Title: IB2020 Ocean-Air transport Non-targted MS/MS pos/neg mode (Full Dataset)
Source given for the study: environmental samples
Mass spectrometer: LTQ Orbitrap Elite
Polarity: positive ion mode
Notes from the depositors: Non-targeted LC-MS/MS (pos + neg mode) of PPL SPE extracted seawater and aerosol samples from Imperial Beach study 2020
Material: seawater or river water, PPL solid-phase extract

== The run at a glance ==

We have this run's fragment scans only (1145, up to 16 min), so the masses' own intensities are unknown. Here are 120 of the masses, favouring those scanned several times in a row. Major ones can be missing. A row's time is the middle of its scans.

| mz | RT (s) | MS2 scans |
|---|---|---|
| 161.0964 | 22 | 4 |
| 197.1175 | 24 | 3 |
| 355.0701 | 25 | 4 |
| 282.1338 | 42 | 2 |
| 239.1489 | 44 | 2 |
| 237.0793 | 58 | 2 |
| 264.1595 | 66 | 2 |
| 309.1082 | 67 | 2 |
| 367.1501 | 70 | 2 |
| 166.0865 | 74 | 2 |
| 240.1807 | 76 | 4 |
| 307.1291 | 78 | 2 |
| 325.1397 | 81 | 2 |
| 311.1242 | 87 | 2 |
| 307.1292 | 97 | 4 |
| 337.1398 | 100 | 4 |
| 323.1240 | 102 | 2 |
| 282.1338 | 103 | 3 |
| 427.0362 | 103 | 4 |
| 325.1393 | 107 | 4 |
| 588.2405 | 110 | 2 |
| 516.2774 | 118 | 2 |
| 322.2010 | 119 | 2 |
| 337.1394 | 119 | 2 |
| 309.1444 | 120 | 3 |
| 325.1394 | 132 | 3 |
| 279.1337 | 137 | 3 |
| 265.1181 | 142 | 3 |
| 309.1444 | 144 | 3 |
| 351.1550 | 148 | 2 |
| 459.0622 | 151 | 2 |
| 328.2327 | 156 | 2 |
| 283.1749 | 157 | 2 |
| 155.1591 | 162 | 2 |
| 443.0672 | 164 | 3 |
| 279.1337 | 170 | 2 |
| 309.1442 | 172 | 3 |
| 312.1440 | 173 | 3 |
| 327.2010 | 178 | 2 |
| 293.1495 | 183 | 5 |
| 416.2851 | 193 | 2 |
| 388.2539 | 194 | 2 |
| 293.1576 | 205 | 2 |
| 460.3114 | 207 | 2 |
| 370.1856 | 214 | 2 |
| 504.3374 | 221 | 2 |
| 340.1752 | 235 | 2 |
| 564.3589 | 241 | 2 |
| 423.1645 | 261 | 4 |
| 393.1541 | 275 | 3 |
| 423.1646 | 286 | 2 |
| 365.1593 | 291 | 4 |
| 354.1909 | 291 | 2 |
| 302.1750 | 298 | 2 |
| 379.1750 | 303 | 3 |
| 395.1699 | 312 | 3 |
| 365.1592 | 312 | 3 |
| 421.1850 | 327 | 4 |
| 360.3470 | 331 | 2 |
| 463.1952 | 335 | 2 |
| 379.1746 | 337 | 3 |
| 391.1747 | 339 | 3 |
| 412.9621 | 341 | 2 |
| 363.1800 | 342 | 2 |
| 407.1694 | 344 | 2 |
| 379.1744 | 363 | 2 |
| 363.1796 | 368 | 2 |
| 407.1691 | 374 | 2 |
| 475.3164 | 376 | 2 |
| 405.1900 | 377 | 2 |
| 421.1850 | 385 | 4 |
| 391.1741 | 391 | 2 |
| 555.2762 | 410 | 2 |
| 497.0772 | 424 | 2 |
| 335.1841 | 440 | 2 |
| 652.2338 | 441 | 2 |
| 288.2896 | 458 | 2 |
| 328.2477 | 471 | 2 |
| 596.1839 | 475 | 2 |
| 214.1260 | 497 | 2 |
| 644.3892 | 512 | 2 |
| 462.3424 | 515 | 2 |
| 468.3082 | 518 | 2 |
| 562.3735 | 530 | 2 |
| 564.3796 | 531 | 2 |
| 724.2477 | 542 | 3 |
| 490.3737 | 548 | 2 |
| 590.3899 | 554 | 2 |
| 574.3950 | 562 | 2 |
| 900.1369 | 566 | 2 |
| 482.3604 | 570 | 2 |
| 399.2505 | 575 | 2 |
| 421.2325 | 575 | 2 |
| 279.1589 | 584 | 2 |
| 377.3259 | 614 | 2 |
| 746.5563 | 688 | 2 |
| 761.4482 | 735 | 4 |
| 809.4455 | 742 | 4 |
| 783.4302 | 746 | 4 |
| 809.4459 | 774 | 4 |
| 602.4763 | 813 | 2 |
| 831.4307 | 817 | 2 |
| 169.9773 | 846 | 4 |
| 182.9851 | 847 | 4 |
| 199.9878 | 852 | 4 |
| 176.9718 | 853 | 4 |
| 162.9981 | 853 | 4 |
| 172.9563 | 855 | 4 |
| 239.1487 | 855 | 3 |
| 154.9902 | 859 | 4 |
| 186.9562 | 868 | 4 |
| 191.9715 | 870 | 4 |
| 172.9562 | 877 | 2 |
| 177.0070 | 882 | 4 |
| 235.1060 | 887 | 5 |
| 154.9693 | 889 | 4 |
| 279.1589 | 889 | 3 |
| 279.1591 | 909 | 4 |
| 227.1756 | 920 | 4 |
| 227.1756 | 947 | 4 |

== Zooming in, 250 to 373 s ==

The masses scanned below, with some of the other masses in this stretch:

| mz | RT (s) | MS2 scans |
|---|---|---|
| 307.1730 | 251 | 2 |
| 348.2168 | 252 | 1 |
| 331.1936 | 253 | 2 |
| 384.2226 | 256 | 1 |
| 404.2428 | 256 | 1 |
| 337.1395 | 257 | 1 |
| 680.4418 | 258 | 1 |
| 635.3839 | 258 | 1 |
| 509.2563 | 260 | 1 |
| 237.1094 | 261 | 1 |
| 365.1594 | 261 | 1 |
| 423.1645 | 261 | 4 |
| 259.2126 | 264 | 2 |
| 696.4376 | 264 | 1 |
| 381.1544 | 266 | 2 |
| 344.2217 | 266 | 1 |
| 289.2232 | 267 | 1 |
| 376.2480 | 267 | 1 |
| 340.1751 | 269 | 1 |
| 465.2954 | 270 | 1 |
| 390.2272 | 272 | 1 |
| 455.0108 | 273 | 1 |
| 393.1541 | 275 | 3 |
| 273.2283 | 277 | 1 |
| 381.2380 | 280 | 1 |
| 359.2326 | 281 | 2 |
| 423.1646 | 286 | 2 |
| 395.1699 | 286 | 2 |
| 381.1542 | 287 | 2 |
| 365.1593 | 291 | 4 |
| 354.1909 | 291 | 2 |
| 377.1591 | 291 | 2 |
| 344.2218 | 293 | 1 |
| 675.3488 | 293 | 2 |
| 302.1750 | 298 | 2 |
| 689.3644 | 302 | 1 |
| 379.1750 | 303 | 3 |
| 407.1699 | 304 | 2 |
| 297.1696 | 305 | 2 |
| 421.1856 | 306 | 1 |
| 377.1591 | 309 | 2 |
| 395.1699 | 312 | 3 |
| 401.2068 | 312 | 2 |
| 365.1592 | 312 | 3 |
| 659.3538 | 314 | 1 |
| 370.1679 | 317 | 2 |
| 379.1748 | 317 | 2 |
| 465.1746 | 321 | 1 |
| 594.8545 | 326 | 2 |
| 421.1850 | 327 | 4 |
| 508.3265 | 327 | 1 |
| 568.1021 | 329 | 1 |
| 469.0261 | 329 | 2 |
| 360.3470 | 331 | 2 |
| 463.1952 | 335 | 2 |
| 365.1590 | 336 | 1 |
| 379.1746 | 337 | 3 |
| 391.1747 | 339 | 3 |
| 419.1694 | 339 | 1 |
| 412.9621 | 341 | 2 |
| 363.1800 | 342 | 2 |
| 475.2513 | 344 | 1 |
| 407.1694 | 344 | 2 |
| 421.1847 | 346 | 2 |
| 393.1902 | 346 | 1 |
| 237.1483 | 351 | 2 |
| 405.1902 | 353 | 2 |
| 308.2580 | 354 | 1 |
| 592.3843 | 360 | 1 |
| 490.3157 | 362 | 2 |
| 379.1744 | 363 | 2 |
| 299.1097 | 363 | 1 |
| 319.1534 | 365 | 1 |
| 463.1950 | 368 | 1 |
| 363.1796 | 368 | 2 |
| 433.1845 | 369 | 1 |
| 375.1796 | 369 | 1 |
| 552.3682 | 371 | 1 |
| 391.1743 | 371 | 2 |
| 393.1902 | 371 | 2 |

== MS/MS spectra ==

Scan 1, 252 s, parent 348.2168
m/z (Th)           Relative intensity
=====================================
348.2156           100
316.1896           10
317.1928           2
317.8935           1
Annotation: Tentative composition C20H30NO4+. Confidence 0.74.
Peak assignments:
348.2156 precursor
316.1896 C19H26NO3+ (loss of CH4O)

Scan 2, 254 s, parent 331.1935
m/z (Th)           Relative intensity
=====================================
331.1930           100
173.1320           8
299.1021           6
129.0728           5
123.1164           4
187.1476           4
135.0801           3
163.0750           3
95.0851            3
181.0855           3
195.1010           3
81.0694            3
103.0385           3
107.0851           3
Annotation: Small ions: 173.1320 C13H17+, 123.1164 C9H15+, 107.0851 C8H11+, 103.0385 C4H7O3+, 95.0851 C7H11+, 81.0694 C6H9+.

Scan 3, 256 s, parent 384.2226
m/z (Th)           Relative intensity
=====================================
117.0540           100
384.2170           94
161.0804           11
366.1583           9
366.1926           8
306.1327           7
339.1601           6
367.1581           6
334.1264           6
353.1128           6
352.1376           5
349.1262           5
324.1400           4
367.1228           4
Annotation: Small ions: 161.0804 C7H13O4+, 117.0540 C5H9O3+.

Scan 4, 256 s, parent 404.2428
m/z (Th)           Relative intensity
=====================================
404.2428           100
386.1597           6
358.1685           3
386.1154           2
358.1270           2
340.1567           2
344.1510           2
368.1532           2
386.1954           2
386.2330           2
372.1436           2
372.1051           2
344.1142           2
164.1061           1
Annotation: Reads as calcium adduct ion (CaC17H38N3O5+). Confidence 0.63.

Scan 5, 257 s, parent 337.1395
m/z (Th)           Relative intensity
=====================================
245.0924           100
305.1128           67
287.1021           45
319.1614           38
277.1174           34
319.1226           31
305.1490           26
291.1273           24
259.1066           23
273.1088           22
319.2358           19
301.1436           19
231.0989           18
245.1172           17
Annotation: Tentative composition C16H21N2O6+.

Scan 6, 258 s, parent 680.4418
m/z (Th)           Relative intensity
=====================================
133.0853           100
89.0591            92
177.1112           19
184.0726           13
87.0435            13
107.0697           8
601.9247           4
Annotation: Ion C30H66NO15+, likely [M+NH4]+ of C30H62O15; structure open. Confidence 0.86.
Peak assignments:
177.1112 C8H17O4+
133.0853 C6H13O3+
107.0697 C4H11O3+
89.0591 C4H9O2+
87.0435 C4H7O2+
Structure candidates for C30H62O15 [M+NH4]+, most likely first:
CCOCCOCCOCCOCCOCCOCCOCCOCCOCCOCCOCCOCCOCCOCCO 0.43
OCCOCCOCCOCCOCCOCCOCCCCOCCOCCOCCOCCOCCOCCOCCO 0.17
none of these 0.40

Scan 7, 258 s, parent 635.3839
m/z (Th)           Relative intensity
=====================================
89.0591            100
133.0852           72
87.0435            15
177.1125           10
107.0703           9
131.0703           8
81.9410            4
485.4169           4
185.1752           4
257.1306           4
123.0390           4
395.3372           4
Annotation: [M+H]+ of C28H58O15, probably HO-PEG14-OH, OCCOCCOCCOCCOCCOCCOCCOCCOCCOCCOCCOCCOCCOCCO. Confidence 0.71.
Peak assignments:
257.1306 C20H17+
133.0852 C6H13O3+ (piece *CCOCCOCCO)
131.0703 C6H11O3+
107.0703 C4H11O3+ (piece *OCCOCCO)
89.0591 C4H9O2+ (piece *CCOCCO)
87.0435 C4H7O2+
Structure candidates for C28H58O15 [M+H]+, most likely first:
HO-PEG14-OH, OCCOCCOCCOCCOCCOCCOCCOCCOCCOCCOCCOCCOCCOCCO 0.71
none of these 0.29

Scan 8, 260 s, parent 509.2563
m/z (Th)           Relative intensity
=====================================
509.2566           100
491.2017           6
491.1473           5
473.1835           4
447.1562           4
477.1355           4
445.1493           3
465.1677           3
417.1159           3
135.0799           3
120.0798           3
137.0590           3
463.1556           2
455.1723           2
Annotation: Small ions: 135.0799 C9H11O+, 120.0798 C8H10N+. Possible markers: 120.0798 (phenylalanine immonium).

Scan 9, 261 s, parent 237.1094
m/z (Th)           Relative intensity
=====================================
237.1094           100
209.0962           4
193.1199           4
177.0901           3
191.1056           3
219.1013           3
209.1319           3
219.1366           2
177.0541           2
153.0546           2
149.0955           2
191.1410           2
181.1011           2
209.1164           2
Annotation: Tentative composition C11H18NaO4+.

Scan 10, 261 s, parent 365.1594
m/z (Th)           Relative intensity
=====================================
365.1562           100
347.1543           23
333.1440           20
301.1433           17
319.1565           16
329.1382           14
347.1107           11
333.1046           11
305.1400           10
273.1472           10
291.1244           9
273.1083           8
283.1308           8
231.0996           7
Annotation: Composition C19H25O7+; not identified further. A better scan would help confirm this.

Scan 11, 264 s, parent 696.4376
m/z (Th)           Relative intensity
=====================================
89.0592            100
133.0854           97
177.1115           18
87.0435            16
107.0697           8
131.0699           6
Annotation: [M+NH4]+ of C30H62O16, probably HO-PEG15-OH, OCCOCCOCCOCCOCCOCCOCCOCCOCCOCCOCCOCCOCCOCCOCCO. Confidence 0.89.
Peak assignments:
177.1115 C8H17O4+ (piece *CCOCCOCCOCCO)
133.0854 C6H13O3+ (piece *CCOCCOCCO)
131.0699 C6H11O3+
107.0697 C4H11O3+ (piece *OCCOCCO)
89.0592 C4H9O2+ (piece *CCOCCO)
87.0435 C4H7O2+
Structure candidates for C30H62O16 [M+NH4]+, most likely first:
HO-PEG15-OH, OCCOCCOCCOCCOCCOCCOCCOCCOCCOCCOCCOCCOCCOCCOCCO 0.89
none of these 0.11

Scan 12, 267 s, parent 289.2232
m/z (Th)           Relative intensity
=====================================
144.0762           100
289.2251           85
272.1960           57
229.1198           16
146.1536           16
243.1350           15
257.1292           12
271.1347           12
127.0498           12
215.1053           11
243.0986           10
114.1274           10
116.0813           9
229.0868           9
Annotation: Precursor loses NH3 to 272.1960. Candidate ion formulas, none certain: C13H29N4O3+ 0.91. The first would be C13H28N4O3 as [M+H]+. If C13H29N4O3+: assigned ions: 272.1960 C13H26N3O3+, 146.1536 C8H20NO+, 144.0762 C5H10N3O2+, 127.0498 C5H7N2O2+, 116.0813 C4H10N3O+, 114.1274 C7H16N+.

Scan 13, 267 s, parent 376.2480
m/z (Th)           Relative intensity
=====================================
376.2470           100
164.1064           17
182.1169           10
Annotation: Composition C22H34NO4+; not identified further. Confidence 0.99.
Peak assignments:
376.2470 precursor
182.1169 C10H16NO2+ (loss of C12H18O2)
164.1064 C10H14NO+

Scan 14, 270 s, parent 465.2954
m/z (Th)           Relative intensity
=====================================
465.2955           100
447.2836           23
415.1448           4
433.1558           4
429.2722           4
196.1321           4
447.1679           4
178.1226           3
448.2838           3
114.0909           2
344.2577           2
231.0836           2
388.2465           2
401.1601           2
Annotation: Composition C25H41N2O6+; not identified further. A better scan would help confirm this. Confidence 0.96.
Peak assignments:
465.2955 precursor
447.2836 C25H39N2O5+ (loss of H2O)
429.2722 C25H37N2O4+ (loss of 2 H2O)
388.2465 C23H34NO4+ (loss of C2H7NO2)
344.2577 C22H34NO2+ (loss of C3H7NO4)
196.1321 C11H18NO2+
178.1226 C11H16NO+
114.0909 C6H12NO+

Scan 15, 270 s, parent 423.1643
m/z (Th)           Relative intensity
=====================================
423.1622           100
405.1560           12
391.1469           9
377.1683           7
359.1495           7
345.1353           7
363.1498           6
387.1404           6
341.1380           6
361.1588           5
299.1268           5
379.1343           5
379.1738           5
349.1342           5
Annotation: Ion C21H27O9+, likely [M+H]+ of C21H26O9; structure open.

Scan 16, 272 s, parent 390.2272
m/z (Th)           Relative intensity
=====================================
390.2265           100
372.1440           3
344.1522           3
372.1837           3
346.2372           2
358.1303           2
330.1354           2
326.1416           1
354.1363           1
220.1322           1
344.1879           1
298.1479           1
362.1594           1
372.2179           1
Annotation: Reads as calcium adduct ion (CaC16H36N3O5+). Confidence 0.53.

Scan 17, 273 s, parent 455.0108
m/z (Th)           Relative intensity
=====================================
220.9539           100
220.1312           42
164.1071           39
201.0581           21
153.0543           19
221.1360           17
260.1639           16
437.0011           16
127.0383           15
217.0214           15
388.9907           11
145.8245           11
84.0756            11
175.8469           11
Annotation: Small ions: 153.0543 C8H9O3+, 127.0383 C6H7O3+.

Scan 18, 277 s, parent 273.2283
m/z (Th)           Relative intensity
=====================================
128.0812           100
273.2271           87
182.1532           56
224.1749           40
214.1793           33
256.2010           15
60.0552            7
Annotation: Ion C13H29N4O2+, likely [M+H]+ of C13H28N4O2; structure open. Confidence 0.91.
Peak assignments:
273.2271 precursor
256.2010 C13H26N3O2+ (loss of NH3)
224.1749 C12H22N3O+
214.1793 C12H24NO2+ (loss of CH5N3)
182.1532 C11H20NO+ (loss of C2H9N3O)
128.0812 C5H10N3O+ (loss of C8H19NO)
Structure candidates for C13H28N4O2 [M+H]+, most likely first:
3-carbamimidamido-N-(2-methoxyheptyl)-2-methylpropanamide, CCCCCC(CNC(=O)C(C)CNC(=N)N)OC 0.21
CCCCCC(CNC(=O)C(C)CNC=NN)OC 0.17
none of these 0.62

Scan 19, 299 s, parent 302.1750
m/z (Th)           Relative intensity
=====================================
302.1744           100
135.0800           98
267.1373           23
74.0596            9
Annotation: Composition C18H24NO3+; not identified further. Confidence 1.00.
Peak assignments:
302.1744 precursor
267.1373 C18H19O2+ (loss of H2O + NH3)
135.0800 C9H11O+ (loss of C9H13NO2)
74.0596 C3H8NO+

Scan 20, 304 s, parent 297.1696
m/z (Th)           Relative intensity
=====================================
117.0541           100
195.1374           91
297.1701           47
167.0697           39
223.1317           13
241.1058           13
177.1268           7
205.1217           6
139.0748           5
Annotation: Tentative composition C16H25O5+. Confidence 0.82.
Peak assignments:
297.1701 precursor
241.1058 C12H17O5+ (loss of C4H8)
223.1317 C13H19O3+ (loss of C3H6O2)
205.1217 C13H17O2+ (loss of C3H8O3)
195.1374 C12H19O2+ (loss of C4H6O3)
177.1268 C12H17O+ (loss of C4H8O4)
167.0697 C9H11O3+ (loss of C7H14O2)
139.0748 C8H11O2+ (loss of C8H14O3)
117.0541 C5H9O3+ (loss of C11H16O2)

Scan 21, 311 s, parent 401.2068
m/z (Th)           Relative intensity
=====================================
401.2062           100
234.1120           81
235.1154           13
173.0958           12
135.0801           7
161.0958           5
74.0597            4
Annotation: Ion C22H29N2O5+, likely [M+H]+ of C22H28N2O5; structure open. Confidence 0.86.
Peak assignments:
401.2062 precursor
234.1120 C13H16NO3+ (loss of C9H13NO2)
173.0958 C12H13O+
161.0958 C11H13O+
135.0801 C9H11O+
74.0597 C3H8NO+
Structure candidates for C22H28N2O5 [M+H]+, most likely first:
CC(Cc1ccc(OCC2CNC(=O)O2)cc1)NCC(O)COc1ccccc1 (in silico) 0.20
none of these 0.80

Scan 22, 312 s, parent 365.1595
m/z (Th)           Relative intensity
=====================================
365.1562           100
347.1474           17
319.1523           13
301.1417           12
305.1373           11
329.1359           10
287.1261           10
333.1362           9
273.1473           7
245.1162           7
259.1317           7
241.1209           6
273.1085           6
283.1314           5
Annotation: Ion C19H25O7+, likely [M+H]+ of C19H24O7; structure open. Confidence 0.94.
Peak assignments:
365.1562 precursor
347.1474 C19H23O6+ (loss of H2O)
319.1523 C18H23O5+ (loss of CH2O2)
305.1373 C17H21O5+ (loss of C2H4O2)
301.1417 C18H21O4+ (loss of CH2O2 + H2O)
287.1261 C17H19O4+ (loss of C2H6O3)
283.1314 C18H19O3+
273.1473 C17H21O3+ (loss of C2H4O4)
259.1317 C16H19O3+ (loss of C3H6O4)
245.1162 C15H17O3+ (loss of C4H8O4)
241.1209 C16H17O2+ (loss of C3H8O5)

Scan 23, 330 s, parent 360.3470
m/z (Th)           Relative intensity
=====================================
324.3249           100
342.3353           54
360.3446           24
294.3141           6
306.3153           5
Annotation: Ion C21H46NO3+, likely [M+H]+ of C21H45NO3; structure open. Confidence 0.98.
Peak assignments:
360.3446 precursor
342.3353 C21H44NO2+ (loss of H2O)
324.3249 C21H42NO+ (loss of 2 H2O)
306.3153 C21H40N+ (loss of 3 H2O)
294.3141 C20H40N+

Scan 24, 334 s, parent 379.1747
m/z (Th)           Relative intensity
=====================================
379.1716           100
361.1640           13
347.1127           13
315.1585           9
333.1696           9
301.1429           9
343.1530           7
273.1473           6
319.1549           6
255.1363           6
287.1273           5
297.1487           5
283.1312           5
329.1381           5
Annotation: Ion C20H27O7+, likely [M+H]+ of C20H26O7; structure open. Confidence 0.97.
Peak assignments:
379.1716 precursor
361.1640 C20H25O6+ (loss of H2O)
343.1530 C20H23O5+ (loss of 2 H2O)
329.1381 C19H21O5+
315.1585 C19H23O4+ (loss of CH2O2 + H2O)
301.1429 C18H21O4+ (loss of C2H6O3)
287.1273 C17H19O4+ (loss of C3H8O3)
283.1312 C18H19O3+
273.1473 C17H21O3+ (loss of C3H6O4)
255.1363 C17H19O2+ (loss of C3H8O5)

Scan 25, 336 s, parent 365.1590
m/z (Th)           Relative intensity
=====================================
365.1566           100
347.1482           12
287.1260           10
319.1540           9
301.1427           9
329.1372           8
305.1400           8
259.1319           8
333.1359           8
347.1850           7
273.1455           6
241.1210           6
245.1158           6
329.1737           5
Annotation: Ion C19H25O7+, likely [M+H]+ of C19H24O7; structure open. Confidence 0.92.
Peak assignments:
365.1566 precursor
347.1482 C19H23O6+ (loss of H2O)
329.1372 C19H21O5+ (loss of 2 H2O)
301.1427 C18H21O4+ (loss of CH2O2 + H2O)
287.1260 C17H19O4+ (loss of C2H6O3)
259.1319 C16H19O3+ (loss of C3H6O4)
245.1158 C15H17O3+ (loss of C4H8O4)
241.1210 C16H17O2+ (loss of C3H8O5)

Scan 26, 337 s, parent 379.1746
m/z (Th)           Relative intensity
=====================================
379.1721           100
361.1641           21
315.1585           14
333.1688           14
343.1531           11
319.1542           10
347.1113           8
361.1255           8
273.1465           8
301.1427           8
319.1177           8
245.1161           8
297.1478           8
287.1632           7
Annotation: Ion C20H27O7+, likely [M+H]+ of C20H26O7; structure open. Confidence 0.96.
Peak assignments:
379.1721 precursor
361.1641 C20H25O6+ (loss of H2O)
343.1531 C20H23O5+ (loss of 2 H2O)
333.1688 C19H25O5+ (loss of CH2O2)
315.1585 C19H23O4+ (loss of CH2O2 + H2O)
301.1427 C18H21O4+ (loss of C2H6O3)
297.1478 C19H21O3+
287.1632 C18H23O3+ (loss of C2H4O4)
245.1161 C15H17O3+ (loss of C5H10O4)

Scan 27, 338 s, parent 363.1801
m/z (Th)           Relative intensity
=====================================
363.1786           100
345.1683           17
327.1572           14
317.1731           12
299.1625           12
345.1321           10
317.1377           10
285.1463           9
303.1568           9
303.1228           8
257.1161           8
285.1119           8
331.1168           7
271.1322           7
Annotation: Ion C20H27O6+, likely [M+H]+ of C20H26O6; structure open. Confidence 0.95.
Peak assignments:
363.1786 precursor
345.1683 C20H25O5+ (loss of H2O)
327.1572 C20H23O4+ (loss of 2 H2O)
317.1731 C19H25O4+ (loss of CH2O2)
317.1377 C18H21O5+ (loss of C2H6O)
299.1625 C19H23O3+ (loss of CH2O2 + H2O)
285.1119 C17H17O4+
271.1322 C17H19O3+ (loss of C3H8O3)
257.1161 C16H17O3+ (loss of C4H10O3)

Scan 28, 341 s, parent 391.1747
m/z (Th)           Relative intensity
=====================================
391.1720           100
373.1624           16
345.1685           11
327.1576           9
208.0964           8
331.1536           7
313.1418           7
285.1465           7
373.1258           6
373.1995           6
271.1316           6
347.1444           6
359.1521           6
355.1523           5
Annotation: Ion C21H27O7+, likely [M+H]+ of C21H26O7; structure open. Confidence 0.92.
Peak assignments:
391.1720 precursor
373.1624 C21H25O6+ (loss of H2O)
355.1523 C21H23O5+ (loss of 2 H2O)
345.1685 C20H25O5+ (loss of CH2O2)
331.1536 C19H23O5+ (loss of C2H4O2)
327.1576 C20H23O4+ (loss of CH2O2 + H2O)
313.1418 C19H21O4+ (loss of C2H6O3)
285.1465 C18H21O3+ (loss of C3H6O4)
271.1316 C17H19O3+ (loss of C4H8O4)

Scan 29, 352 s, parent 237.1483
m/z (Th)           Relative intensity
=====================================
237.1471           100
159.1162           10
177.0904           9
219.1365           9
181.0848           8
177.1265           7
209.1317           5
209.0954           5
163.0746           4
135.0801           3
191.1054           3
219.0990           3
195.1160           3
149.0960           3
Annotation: Composition C14H21O3+; not identified further. Confidence 1.00.
Peak assignments:
237.1471 precursor
219.1365 C14H19O2+ (loss of H2O)
191.1054 C12H15O2+ (loss of C2H6O)
181.0848 C10H13O3+ (loss of C4H8)
177.1265 C12H17O+ (loss of C2H4O2)
177.0904 C11H13O2+ (loss of C3H8O)
163.0746 C10H11O2+ (loss of C4H10O)
159.1162 C12H15+ (loss of C2H6O3)
149.0960 C10H13O+ (loss of C4H8O2)
135.0801 C9H11O+ (loss of C5H10O2)

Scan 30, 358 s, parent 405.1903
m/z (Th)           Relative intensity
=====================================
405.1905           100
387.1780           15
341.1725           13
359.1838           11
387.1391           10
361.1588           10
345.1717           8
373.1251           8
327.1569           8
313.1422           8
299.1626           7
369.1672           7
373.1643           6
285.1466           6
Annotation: Ion C22H29O7+, likely [M+H]+ of C22H28O7; structure open. Confidence 0.93.
Peak assignments:
405.1905 precursor
387.1780 C22H27O6+ (loss of H2O)
373.1643 C21H25O6+ (loss of CH4O)
369.1672 C22H25O5+ (loss of 2 H2O)
359.1838 C21H27O5+ (loss of CH2O2)
341.1725 C21H25O4+ (loss of CH2O2 + H2O)
327.1569 C20H23O4+ (loss of C2H6O3)
313.1422 C19H21O4+ (loss of C3H8O3)
299.1626 C19H23O3+ (loss of C3H6O4)
285.1466 C18H21O3+ (loss of C4H8O4)

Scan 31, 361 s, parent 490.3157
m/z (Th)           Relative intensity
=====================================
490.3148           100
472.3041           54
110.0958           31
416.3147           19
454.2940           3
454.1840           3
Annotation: Composition C28H44NO6+; not identified further. Confidence 0.99.
Peak assignments:
490.3148 precursor
472.3041 C28H42NO5+ (loss of H2O)
454.2940 C28H40NO4+ (loss of 2 H2O)
416.3147 C26H42NO3+ (loss of C2H2O3)
110.0958 C7H12N+
Structure candidates for C28H43NO6 [M+H]+, most likely first:
Borrelidin, CC1CC(C)CC(C)C(O)C(C#N)=CC=CCC(C2CCCC2C(=O)O)OC(=O)CC(O)C(C)C1 0.18
none of these 0.82

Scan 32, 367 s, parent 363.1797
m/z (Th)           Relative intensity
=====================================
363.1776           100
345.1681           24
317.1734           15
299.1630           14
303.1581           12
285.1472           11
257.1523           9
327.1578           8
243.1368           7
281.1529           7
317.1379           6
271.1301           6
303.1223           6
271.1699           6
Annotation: Ion C20H27O6+, likely [M+H]+ of C20H26O6; structure open. Confidence 0.96.
Peak assignments:
363.1776 precursor
345.1681 C20H25O5+ (loss of H2O)
327.1578 C20H23O4+ (loss of 2 H2O)
317.1734 C19H25O4+ (loss of CH2O2)
317.1379 C18H21O5+ (loss of C2H6O)
303.1581 C18H23O4+ (loss of C2H4O2)
303.1223 C17H19O5+ (loss of C3H8O)
299.1630 C19H23O3+ (loss of CH2O2 + H2O)
285.1472 C18H21O3+ (loss of C2H6O3)
281.1529 C19H21O2+
257.1523 C17H21O2+ (loss of C3H6O4)
243.1368 C16H19O2+ (loss of C4H8O4)

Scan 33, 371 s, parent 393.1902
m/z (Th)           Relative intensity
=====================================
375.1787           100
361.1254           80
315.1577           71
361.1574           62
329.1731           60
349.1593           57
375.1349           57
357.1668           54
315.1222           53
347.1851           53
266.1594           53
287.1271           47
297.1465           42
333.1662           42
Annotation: Composition C21H29O7+; not identified further. Confidence 0.96.
Peak assignments:
375.1787 C21H27O6+ (loss of H2O)
347.1851 C20H27O5+ (loss of CH2O2)
329.1731 C20H25O4+ (loss of CH2O2 + H2O)
315.1577 C19H23O4+ (loss of C2H6O3)
315.1222 C18H19O5+
297.1465 C19H21O3+
287.1271 C17H19O4+ (loss of C4H10O3)

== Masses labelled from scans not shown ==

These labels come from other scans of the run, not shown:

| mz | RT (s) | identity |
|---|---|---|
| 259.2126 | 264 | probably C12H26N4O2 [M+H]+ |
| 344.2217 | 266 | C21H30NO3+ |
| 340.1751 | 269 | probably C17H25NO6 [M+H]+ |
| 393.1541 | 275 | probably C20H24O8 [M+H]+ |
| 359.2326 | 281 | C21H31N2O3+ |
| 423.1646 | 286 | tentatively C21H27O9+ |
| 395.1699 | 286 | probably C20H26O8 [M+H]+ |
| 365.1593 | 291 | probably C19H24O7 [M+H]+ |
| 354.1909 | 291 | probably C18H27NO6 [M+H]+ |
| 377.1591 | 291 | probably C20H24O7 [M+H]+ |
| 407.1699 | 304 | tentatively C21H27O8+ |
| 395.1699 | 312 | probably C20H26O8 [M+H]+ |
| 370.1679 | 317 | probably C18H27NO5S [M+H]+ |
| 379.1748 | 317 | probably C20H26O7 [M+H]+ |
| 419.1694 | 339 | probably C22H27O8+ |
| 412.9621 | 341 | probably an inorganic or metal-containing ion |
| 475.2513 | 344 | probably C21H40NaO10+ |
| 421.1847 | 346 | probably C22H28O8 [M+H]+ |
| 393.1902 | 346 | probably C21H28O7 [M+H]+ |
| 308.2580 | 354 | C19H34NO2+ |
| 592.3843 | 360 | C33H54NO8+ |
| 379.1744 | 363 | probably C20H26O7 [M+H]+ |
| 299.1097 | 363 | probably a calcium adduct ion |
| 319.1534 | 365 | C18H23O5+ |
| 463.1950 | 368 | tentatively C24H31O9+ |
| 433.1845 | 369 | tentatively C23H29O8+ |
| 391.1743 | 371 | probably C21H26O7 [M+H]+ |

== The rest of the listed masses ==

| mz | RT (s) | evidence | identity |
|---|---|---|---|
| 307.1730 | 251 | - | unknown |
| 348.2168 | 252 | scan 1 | tentatively C20H30NO4+ |
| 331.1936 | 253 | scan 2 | unknown |
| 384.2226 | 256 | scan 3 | unknown |
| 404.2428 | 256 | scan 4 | probably a calcium adduct ion |
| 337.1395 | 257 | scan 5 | tentatively C16H21N2O6+ |
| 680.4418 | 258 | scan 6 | probably C30H62O15 [M+NH4]+, in a PEG-type series, so probably a contaminant |
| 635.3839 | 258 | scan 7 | likely HO-PEG14-OH, C28H58O15 [M+H]+, usually a lab contaminant |
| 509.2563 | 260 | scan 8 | unknown |
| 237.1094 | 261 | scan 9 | tentatively C11H18NaO4+ |
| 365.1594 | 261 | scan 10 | probably C19H25O7+ |
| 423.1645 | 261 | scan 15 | probably C21H26O9 [M+H]+ |
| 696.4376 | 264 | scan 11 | likely HO-PEG15-OH, C30H62O16 [M+NH4]+, usually a lab contaminant |
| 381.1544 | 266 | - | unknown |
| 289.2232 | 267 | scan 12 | unknown |
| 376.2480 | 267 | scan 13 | C22H34NO4+ |
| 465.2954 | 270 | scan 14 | probably C25H41N2O6+ |
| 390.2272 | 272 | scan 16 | probably a calcium adduct ion |
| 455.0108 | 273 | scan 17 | unknown |
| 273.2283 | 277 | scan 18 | probably C13H28N4O2 [M+H]+ |
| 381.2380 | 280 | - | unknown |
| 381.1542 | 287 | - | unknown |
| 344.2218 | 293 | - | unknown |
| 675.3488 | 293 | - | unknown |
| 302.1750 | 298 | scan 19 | C18H24NO3+ |
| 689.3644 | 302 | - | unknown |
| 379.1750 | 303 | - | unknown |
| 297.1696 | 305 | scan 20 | tentatively C16H25O5+ |
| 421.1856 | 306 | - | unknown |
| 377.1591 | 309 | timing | probably [M+H-H2O]+ of the molecule that gives 395.1699 (C20H26O8) |
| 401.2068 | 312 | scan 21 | probably C22H28N2O5 [M+H]+ |
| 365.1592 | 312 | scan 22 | probably C19H24O7 [M+H]+ |
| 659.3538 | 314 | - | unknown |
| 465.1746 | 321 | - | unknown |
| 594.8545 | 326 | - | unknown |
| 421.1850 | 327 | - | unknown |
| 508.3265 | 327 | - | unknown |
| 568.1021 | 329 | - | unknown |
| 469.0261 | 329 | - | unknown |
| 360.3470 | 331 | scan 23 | probably C21H45NO3 [M+H]+ |
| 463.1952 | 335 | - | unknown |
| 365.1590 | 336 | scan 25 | probably C19H24O7 [M+H]+ |
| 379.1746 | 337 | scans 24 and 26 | probably C20H26O7 [M+H]+ |
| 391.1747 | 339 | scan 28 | probably C21H26O7 [M+H]+ |
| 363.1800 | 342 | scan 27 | probably C20H26O6 [M+H]+ |
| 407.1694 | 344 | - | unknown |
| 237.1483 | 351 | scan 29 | C14H21O3+ |
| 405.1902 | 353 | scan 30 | probably C22H28O7 [M+H]+ |
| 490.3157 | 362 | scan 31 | C28H44NO6+ |
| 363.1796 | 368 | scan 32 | probably C20H26O6 [M+H]+ |
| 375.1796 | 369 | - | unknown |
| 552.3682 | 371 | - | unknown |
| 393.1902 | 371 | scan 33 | C21H29O7+ |

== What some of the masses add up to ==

- At 312 s, 2 masses probably come from one molecule, C20H26O8: 395.1699 [M+H]+ and 377.1591 [M+H-H2O]+.